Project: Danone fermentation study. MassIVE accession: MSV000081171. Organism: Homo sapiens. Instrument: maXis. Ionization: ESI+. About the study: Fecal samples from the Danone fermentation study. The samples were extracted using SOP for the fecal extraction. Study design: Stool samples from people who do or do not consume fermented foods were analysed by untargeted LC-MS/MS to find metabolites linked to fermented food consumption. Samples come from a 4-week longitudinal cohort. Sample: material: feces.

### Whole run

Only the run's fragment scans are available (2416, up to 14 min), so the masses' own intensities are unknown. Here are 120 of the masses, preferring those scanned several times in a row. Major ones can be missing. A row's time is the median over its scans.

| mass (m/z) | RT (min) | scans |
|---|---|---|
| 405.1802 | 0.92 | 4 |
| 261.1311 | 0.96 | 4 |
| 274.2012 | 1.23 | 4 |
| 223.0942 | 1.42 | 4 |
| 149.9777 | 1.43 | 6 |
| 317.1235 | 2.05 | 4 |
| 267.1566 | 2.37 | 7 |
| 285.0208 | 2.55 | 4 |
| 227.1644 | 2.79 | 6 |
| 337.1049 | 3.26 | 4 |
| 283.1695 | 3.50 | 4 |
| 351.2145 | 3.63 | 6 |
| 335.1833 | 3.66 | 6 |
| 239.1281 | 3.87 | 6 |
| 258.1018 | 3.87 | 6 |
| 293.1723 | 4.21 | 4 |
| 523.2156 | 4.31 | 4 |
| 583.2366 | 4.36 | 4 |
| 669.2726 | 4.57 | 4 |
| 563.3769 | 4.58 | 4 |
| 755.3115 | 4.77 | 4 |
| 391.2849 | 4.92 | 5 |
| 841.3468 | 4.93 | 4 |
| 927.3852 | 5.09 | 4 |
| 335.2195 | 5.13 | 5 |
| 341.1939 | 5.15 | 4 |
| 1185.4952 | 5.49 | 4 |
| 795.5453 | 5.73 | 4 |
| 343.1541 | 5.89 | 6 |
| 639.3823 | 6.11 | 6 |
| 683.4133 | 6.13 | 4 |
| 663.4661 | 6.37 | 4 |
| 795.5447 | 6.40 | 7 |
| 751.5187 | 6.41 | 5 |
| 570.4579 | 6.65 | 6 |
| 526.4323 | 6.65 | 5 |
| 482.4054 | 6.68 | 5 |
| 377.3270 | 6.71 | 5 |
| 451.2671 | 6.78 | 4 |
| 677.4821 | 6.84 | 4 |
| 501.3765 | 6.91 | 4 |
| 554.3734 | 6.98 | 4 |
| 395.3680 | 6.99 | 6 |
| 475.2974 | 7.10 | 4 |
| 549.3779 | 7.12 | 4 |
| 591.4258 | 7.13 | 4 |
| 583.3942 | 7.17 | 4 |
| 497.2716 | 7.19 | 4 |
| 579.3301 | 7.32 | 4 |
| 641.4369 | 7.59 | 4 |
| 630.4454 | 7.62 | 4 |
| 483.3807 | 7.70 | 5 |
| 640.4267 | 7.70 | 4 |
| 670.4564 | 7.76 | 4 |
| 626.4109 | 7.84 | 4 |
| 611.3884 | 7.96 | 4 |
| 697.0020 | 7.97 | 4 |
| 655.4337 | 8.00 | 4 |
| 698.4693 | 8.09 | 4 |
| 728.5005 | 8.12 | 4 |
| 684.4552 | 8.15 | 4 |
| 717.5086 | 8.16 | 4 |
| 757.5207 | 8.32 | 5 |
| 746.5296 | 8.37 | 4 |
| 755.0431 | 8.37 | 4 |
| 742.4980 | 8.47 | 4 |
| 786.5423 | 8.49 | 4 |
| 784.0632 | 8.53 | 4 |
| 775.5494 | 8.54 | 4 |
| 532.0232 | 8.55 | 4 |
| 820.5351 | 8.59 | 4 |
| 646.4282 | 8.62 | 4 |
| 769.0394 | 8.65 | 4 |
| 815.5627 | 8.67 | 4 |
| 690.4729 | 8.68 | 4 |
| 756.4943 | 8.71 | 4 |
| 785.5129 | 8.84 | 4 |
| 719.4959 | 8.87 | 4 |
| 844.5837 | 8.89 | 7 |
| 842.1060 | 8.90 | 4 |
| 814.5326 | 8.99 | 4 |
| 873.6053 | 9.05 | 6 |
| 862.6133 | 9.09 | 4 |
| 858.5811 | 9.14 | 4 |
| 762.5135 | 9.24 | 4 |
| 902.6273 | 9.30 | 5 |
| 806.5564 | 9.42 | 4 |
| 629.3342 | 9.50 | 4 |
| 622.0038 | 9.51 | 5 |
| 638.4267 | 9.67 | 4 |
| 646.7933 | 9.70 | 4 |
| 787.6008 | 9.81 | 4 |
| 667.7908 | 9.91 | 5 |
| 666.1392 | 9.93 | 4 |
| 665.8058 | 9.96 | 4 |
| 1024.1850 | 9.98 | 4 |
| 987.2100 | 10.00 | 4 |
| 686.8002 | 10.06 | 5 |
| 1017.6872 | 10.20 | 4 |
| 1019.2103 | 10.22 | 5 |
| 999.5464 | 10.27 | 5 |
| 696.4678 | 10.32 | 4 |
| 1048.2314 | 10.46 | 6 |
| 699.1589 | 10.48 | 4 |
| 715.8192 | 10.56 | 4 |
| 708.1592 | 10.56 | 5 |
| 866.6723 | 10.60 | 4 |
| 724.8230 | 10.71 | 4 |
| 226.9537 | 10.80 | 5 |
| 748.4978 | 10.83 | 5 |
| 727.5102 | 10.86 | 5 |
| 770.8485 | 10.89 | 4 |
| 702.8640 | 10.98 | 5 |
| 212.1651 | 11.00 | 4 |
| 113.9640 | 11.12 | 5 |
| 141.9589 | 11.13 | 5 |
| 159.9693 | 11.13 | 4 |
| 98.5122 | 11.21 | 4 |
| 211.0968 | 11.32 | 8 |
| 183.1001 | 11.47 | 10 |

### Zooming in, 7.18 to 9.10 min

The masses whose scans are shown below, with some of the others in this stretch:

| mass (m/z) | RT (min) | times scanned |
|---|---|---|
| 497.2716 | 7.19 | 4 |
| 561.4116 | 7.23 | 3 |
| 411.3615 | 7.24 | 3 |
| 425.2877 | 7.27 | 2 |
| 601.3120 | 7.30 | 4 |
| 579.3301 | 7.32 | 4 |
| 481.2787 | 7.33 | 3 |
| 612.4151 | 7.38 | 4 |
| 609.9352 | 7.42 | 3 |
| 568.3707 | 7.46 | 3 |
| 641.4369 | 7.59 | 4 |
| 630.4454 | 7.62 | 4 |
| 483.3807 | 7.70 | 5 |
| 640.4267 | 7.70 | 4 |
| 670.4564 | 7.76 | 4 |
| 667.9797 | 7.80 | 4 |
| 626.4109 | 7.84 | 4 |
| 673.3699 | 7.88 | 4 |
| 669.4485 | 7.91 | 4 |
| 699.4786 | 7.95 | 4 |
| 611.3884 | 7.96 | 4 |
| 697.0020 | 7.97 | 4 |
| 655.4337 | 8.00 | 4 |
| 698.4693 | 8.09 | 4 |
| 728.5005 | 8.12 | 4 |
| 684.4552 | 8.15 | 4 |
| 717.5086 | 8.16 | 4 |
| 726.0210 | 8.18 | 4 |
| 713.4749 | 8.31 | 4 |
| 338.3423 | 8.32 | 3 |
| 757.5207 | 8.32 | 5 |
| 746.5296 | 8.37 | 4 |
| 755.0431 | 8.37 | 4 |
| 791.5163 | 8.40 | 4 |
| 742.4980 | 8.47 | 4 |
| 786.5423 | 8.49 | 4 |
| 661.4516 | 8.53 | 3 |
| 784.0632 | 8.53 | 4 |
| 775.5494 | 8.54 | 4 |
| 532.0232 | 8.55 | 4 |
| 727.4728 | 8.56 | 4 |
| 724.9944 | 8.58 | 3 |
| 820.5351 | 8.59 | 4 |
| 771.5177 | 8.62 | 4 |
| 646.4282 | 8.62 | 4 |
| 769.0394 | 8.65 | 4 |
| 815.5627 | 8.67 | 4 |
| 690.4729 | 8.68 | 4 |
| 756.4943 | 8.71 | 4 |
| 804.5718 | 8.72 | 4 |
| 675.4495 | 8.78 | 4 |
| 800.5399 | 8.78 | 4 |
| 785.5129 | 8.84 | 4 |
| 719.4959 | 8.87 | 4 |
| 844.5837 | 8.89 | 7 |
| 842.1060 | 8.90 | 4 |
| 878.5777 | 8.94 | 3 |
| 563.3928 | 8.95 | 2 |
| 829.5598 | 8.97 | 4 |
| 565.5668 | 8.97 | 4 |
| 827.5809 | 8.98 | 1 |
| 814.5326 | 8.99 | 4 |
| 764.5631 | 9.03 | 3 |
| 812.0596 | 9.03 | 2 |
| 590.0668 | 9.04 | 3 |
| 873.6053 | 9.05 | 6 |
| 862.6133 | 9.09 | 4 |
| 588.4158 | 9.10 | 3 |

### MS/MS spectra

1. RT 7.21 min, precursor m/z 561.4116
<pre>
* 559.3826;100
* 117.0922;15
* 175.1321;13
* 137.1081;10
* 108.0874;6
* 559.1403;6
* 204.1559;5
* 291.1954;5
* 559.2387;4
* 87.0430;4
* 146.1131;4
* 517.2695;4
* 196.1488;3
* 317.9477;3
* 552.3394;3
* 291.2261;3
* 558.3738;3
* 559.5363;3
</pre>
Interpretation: Tentative composition C34H57O6+. A better scan would help confirm this. Much of the strong signal is not assigned to this ion.

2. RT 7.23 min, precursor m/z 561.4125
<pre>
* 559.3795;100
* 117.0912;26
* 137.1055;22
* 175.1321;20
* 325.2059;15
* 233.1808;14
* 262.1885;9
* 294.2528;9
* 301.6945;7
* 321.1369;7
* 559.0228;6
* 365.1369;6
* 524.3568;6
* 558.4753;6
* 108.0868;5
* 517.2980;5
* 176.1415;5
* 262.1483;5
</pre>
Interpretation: Tentative composition C34H57O6+. A better scan would help confirm this. Much of the strong signal is not assigned to this ion.

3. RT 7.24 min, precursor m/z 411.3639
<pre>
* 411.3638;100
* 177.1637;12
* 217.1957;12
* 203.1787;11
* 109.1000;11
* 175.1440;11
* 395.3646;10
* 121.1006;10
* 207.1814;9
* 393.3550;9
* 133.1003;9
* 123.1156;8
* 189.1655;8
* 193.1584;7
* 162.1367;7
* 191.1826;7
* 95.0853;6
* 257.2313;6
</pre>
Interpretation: Ion C29H47O+, likely [M+H]+ of C29H46O; structure open.

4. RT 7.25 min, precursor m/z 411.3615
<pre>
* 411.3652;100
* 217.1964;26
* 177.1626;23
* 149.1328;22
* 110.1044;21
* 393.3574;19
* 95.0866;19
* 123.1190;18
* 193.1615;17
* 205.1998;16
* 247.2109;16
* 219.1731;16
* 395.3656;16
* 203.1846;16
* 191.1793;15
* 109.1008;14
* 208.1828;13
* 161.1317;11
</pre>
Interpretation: By mass alone: 161.1317 C12H17+, 149.1328 C11H17+, 109.1008 C8H13+.

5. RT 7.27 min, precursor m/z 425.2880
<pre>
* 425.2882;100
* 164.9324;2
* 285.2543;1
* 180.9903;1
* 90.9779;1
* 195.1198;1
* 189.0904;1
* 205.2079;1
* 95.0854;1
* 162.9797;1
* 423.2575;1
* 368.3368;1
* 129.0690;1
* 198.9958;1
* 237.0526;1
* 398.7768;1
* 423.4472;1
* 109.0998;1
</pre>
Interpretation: Tentative composition C22H42NaO6+. A better scan would help confirm this.

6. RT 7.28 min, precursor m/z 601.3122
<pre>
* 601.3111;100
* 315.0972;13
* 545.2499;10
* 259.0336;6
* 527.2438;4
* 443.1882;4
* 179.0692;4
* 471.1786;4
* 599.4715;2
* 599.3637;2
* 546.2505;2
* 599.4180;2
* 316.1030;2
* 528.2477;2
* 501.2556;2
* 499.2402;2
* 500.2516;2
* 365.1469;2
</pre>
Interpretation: Ion C28H51NaO10P+, likely [M+Na]+ of C28H51O10P; structure open. A better scan would help confirm this. Estimated probability 0.79.
Peaks: m/z 179.0692 C10H11O3+ | m/z 259.0336 C8H13NaO6P+ | m/z 365.1469 C17H27NaO5P+ | m/z 499.2402 C23H41NaO8P+ | m/z 501.2556 C23H43NaO8P+ | m/z 545.2499 C24H43NaO10P+ (C4H8 lost) | m/z 601.3111 C28H51NaO10P+ precursor

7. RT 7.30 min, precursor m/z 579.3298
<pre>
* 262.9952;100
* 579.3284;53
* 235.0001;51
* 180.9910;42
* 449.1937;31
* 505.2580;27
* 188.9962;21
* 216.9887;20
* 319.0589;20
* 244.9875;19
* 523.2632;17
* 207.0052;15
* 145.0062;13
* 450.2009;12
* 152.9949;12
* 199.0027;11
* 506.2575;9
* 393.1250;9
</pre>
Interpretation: Comes out with scan 6, and together they fit one molecule, C28H51O10P, as [M+Na]+ there and [M+H]+ here. So this ion is probably C28H52O10P+.
Peaks: m/z 152.9949 C3H6O5P+ | m/z 207.0052 C6H8O6P+ | m/z 216.9887 C7H6O6P+ | m/z 235.0001 C7H8O7P+ | m/z 262.9952 C8H8O8P+ | m/z 449.1937 C20H34O9P+ | m/z 450.2009 C20H35O9P+• | m/z 505.2580 C24H42O9P+ (C4H10O lost) | m/z 523.2632 C24H44O10P+ (C4H8 lost) | m/z 579.3284 C28H52O10P+ precursor

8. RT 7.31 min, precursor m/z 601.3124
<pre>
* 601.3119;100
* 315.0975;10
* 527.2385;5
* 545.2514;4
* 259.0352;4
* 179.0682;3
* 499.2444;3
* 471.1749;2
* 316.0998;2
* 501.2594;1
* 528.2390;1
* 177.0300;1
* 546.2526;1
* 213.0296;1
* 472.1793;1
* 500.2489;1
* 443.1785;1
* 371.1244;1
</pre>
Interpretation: Ion C28H51NaO10P+, likely [M+Na]+ of C28H51O10P; structure open. Estimated probability 0.84.
Peaks: m/z 179.0682 C8H12NaO3+ | m/z 371.1244 C15H25NaO7P+ | m/z 443.1785 C19H33NaO8P+ | m/z 471.1749 C20H33NaO9P+ | m/z 527.2385 C24H41NaO9P+ (C4H10O lost) | m/z 601.3119 C28H51NaO10P+ precursor

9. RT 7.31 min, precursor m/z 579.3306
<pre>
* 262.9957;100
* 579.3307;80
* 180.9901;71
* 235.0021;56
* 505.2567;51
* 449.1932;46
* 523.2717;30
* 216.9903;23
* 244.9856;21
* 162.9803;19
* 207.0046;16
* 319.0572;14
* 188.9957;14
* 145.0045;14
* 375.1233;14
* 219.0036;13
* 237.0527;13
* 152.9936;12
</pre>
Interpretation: Appears at about the same time as scan 6, and together they fit one molecule, C28H51O10P, as [M+Na]+ there and [M+H]+ here. That would make the ion C28H52O10P+.
Peaks: m/z 145.0045 C5H6O3P+ | m/z 152.9936 C3H6O5P+ | m/z 180.9901 C4H6O6P+ | m/z 207.0046 C6H8O6P+ | m/z 216.9903 C7H6O6P+ | m/z 237.0527 C8H14O6P+ | m/z 244.9856 C8H6O7P+ | m/z 449.1932 C20H34O9P+ | m/z 505.2567 C24H42O9P+ (C4H10O lost) | m/z 579.3307 C28H52O10P+ precursor

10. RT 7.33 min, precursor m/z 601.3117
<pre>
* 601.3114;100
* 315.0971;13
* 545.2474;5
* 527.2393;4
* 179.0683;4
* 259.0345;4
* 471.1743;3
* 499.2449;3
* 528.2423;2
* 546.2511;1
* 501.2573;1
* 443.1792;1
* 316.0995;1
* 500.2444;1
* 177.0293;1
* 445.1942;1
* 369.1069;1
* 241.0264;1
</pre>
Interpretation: Ion C28H51NaO10P+, likely [M+Na]+ of C28H51O10P; structure open. Estimated probability 0.84.
Peaks: m/z 177.0293 C4H11NaO4P+ | m/z 179.0683 C8H12NaO3+ | m/z 259.0345 C8H13NaO6P+ | m/z 369.1069 C15H23NaO7P+ | m/z 443.1792 C19H33NaO8P+ | m/z 445.1942 C19H35NaO8P+ | m/z 471.1743 C20H33NaO9P+ | m/z 501.2573 C23H43NaO8P+ | m/z 527.2393 C24H41NaO9P+ (C4H10O lost) | m/z 545.2474 C24H43NaO10P+ (C4H8 lost) | m/z 601.3114 C28H51NaO10P+ precursor

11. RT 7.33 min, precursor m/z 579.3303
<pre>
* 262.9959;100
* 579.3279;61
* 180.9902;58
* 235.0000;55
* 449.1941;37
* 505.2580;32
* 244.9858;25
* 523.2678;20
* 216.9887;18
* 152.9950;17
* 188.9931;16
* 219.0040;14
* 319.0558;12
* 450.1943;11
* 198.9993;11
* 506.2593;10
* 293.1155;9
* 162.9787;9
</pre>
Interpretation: Appears at about the same time as scan 6, and the two masses fit one molecule, C28H51O10P, as [M+Na]+ there and [M+H]+ here. The ion is then C28H52O10P+.
Peaks: m/z 152.9950 C3H6O5P+ | m/z 162.9787 C4H4O5P+ | m/z 180.9902 C4H6O6P+ | m/z 198.9993 C4H8O7P+ | m/z 216.9887 C7H6O6P+ | m/z 219.0040 C7H8O6P+ | m/z 235.0000 C7H8O7P+ | m/z 449.1941 C20H34O9P+ | m/z 505.2580 C24H42O9P+ (C4H10O lost) | m/z 523.2678 C24H44O10P+ (C4H8 lost) | m/z 579.3279 C28H52O10P+ precursor

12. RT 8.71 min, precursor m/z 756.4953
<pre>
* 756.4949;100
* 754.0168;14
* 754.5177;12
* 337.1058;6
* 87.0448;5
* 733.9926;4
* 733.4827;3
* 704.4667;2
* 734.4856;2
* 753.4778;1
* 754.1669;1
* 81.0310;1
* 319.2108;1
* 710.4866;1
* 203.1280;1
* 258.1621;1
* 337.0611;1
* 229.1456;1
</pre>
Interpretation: By mass alone: 87.0448 C4H7O2+.

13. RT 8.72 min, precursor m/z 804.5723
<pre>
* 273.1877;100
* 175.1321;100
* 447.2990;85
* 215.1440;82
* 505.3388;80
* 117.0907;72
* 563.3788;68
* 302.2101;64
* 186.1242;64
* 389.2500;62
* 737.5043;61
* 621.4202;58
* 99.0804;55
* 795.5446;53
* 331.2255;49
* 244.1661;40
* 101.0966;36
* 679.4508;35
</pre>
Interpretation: By mass alone: 101.0966 C6H13O+, 99.0804 C6H11O+.

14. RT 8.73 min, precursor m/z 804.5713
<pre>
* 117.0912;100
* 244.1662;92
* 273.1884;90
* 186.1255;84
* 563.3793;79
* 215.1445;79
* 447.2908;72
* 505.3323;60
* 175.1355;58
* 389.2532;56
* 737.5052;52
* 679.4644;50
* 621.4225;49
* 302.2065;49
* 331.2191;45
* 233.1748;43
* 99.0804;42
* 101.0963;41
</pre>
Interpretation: By mass alone: 117.0912 C6H13O2+, 101.0963 C6H13O+.

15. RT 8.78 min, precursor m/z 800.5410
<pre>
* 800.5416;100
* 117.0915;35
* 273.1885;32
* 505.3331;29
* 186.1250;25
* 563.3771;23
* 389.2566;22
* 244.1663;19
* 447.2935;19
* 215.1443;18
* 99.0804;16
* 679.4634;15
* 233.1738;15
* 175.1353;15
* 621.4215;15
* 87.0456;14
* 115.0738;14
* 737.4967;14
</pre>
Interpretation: Tentative composition C43H79NO10P+. A better scan would help confirm this.

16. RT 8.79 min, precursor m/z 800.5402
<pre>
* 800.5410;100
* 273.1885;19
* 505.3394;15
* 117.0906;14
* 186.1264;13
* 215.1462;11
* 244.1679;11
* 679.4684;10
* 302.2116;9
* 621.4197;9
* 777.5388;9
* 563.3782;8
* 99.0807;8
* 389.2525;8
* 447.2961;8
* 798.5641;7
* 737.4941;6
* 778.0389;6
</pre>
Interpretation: Tentative composition C43H79NO10P+. A better scan would help confirm this.

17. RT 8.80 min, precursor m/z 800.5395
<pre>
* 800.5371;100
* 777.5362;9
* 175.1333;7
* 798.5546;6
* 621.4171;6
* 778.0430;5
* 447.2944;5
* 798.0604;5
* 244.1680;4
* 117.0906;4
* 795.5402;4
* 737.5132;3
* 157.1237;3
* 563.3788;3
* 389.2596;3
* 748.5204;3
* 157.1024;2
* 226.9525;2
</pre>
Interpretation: Tentative composition C43H79NO10P+. A better scan would help confirm this.

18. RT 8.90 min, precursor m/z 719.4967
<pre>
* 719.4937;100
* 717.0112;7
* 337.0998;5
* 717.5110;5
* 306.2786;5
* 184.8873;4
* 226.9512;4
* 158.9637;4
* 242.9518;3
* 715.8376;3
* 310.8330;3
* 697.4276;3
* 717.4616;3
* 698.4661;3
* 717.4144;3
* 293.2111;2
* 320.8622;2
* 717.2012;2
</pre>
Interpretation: Not annotated.

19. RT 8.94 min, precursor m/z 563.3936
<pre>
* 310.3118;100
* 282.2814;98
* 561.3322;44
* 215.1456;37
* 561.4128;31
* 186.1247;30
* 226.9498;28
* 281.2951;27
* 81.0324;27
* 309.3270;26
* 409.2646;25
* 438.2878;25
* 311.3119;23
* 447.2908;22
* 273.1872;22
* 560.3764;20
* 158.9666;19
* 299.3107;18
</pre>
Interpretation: No annotation.

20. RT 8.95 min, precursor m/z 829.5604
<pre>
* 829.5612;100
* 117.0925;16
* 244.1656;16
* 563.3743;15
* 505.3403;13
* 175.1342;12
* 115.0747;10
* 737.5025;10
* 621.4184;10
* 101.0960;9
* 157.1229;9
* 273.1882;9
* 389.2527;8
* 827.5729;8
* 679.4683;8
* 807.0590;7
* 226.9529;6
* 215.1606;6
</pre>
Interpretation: By mass alone: 157.1229 C9H17O2+.

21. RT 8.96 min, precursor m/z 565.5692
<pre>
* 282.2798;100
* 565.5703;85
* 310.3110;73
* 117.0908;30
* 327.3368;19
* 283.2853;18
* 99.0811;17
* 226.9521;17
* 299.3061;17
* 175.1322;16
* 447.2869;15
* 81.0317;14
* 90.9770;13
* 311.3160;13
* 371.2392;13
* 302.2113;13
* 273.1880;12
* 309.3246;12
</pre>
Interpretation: By mass alone: 99.0811 C6H11O+. Tentative formulas, best first: C36H73N2O2+ 0.12.

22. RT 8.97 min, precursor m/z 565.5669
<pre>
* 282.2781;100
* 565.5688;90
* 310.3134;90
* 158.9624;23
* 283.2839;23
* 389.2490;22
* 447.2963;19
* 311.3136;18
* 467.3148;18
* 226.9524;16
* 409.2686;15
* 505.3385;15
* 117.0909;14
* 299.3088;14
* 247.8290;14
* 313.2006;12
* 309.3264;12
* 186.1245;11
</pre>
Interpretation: Tentative composition C36H73N2O2+.

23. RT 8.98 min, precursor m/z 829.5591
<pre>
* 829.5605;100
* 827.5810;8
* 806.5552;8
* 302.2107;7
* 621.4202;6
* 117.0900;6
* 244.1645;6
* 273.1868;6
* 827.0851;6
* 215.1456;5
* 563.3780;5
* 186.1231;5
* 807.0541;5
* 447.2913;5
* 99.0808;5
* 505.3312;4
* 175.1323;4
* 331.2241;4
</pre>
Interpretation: By mass alone: 99.0808 C6H11O+.

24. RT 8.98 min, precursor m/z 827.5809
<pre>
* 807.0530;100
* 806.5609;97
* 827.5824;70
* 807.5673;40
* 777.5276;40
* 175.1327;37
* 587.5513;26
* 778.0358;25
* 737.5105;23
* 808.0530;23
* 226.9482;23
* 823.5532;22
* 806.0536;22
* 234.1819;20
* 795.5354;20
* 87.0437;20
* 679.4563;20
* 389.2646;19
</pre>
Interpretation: By mass alone: 87.0437 C4H7O2+.

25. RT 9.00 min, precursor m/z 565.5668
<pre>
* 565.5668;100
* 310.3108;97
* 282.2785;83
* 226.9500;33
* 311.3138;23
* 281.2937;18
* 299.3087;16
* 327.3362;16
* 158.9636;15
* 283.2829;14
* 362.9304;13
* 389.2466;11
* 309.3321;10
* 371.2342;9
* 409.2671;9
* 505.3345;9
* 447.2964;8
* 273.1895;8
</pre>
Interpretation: Ion C36H73N2O2+, likely [M+H]+ of C36H72N2O2; structure open. Estimated probability 0.72.
Peaks: m/z 281.2937 C18H37N2+ | m/z 282.2785 C18H36NO+ | m/z 310.3108 C20H40NO+ | m/z 327.3362 C20H43N2O+ | m/z 565.5668 C36H73N2O2+ precursor
Structure candidates for C36H72N2O2 [M+H]+, most likely first: N-[2-(hexadecanoylamino)ethyl]octadecanamide, CCCCCCCCCCCCCCCCCC(=O)NCCNC(=O)CCCCCCCCCCCCCCC (0.20) | N-[4-(hexadecanoylamino)butyl]hexadecanamide, CCCCCCCCCCCCCCCC(=O)NCCCCNC(=O)CCCCCCCCCCCCCCC (0.09) | other (0.71)

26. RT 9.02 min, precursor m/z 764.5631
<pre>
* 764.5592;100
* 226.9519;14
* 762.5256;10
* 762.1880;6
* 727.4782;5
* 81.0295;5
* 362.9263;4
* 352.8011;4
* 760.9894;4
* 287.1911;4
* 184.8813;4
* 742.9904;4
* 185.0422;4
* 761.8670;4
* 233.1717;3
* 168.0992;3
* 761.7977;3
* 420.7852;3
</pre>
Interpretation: Ion formula C42H79NNaO9+; adduct and structure open. Another ion of the same compound would help confirm this.

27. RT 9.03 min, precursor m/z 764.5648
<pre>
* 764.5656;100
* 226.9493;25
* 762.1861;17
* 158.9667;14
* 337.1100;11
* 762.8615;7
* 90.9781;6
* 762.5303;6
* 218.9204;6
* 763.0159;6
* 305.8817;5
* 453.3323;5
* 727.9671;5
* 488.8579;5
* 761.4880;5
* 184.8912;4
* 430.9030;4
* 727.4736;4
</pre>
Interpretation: Tentative composition C42H79NNaO9+. Another ion of the same compound would help confirm this.

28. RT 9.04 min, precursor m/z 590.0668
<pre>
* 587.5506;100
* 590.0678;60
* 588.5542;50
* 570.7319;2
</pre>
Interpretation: Likely inorganic or metal-containing ion. A better scan would help confirm this. Estimated probability 0.78.

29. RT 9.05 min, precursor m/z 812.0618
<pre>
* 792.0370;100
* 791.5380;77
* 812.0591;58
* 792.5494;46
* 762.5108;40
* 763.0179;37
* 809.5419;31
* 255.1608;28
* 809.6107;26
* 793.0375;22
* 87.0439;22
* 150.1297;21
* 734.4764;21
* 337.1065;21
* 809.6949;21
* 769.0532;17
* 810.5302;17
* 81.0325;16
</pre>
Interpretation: Losses from the precursor: HNCO to 769.0532. By mass alone: 87.0439 C4H7O2+.

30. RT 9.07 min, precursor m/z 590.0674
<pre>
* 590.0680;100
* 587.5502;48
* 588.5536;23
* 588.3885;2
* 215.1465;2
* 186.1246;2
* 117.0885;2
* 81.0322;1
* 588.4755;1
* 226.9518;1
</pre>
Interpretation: Likely inorganic or metal-containing ion. A better scan would help confirm this. Estimated probability 0.78.

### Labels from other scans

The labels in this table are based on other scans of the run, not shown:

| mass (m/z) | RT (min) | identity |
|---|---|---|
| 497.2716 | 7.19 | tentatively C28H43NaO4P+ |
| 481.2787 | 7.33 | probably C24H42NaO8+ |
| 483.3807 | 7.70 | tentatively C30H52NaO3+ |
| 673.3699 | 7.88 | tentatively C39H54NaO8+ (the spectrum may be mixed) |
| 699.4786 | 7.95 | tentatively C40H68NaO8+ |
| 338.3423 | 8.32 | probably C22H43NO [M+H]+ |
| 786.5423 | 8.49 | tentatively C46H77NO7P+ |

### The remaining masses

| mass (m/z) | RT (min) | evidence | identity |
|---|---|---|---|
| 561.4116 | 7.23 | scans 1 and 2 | tentatively C34H57O6+ (the spectrum may be mixed) |
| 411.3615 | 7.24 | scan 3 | probably C29H46O [M+H]+ |
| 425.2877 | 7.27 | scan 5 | tentatively C22H42NaO6+ |
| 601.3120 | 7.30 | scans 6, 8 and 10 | probably C28H51O10P [M+Na]+ |
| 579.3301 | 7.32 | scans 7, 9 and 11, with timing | probably [M+H]+ of the molecule that gives 601.3120 (C28H51O10P) |
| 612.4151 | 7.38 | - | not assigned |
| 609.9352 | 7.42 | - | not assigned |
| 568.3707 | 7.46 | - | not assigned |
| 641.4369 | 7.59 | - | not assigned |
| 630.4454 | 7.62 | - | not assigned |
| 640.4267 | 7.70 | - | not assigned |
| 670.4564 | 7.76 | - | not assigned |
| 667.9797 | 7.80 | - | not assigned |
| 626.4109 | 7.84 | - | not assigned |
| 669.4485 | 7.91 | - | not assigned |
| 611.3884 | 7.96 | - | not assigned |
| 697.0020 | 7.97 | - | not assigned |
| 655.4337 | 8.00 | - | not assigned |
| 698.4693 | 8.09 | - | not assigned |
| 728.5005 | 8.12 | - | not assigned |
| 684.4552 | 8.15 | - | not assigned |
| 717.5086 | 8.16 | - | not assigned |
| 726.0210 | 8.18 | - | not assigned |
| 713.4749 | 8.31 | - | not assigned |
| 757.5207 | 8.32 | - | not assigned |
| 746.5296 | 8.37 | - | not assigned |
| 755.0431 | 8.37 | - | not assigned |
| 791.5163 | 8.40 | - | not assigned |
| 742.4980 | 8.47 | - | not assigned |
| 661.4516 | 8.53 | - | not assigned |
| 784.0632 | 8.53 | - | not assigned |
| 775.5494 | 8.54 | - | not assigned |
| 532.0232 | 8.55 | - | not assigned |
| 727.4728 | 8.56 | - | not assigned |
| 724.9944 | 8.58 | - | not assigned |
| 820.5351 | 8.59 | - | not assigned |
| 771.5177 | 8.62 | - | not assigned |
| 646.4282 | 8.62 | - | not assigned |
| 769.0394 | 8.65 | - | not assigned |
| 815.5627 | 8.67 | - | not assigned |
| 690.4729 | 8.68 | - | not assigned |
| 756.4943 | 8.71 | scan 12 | not assigned |
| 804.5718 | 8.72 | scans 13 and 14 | not assigned |
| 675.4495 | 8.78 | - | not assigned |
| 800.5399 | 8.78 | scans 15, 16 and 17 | tentatively C43H79NO10P+ |
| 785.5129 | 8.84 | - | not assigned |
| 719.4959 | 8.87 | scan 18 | not assigned |
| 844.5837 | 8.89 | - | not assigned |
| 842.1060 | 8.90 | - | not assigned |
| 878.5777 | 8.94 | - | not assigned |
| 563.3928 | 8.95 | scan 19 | not assigned |
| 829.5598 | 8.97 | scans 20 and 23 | not assigned |
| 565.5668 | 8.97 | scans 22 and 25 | probably C36H72N2O2 [M+H]+ |
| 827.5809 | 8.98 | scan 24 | not assigned |
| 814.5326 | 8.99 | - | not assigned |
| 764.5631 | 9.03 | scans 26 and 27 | probably C42H79NNaO9+ |
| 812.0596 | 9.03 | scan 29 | not assigned |
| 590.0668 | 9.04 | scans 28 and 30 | probably an inorganic or metal-containing ion |
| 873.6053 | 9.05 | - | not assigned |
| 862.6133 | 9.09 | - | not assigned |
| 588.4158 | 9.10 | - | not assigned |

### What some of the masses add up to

- At 7.30 min, 2 masses probably come from one molecule, C28H51O10P: 601.3120 [M+Na]+ and 579.3301 [M+H]+.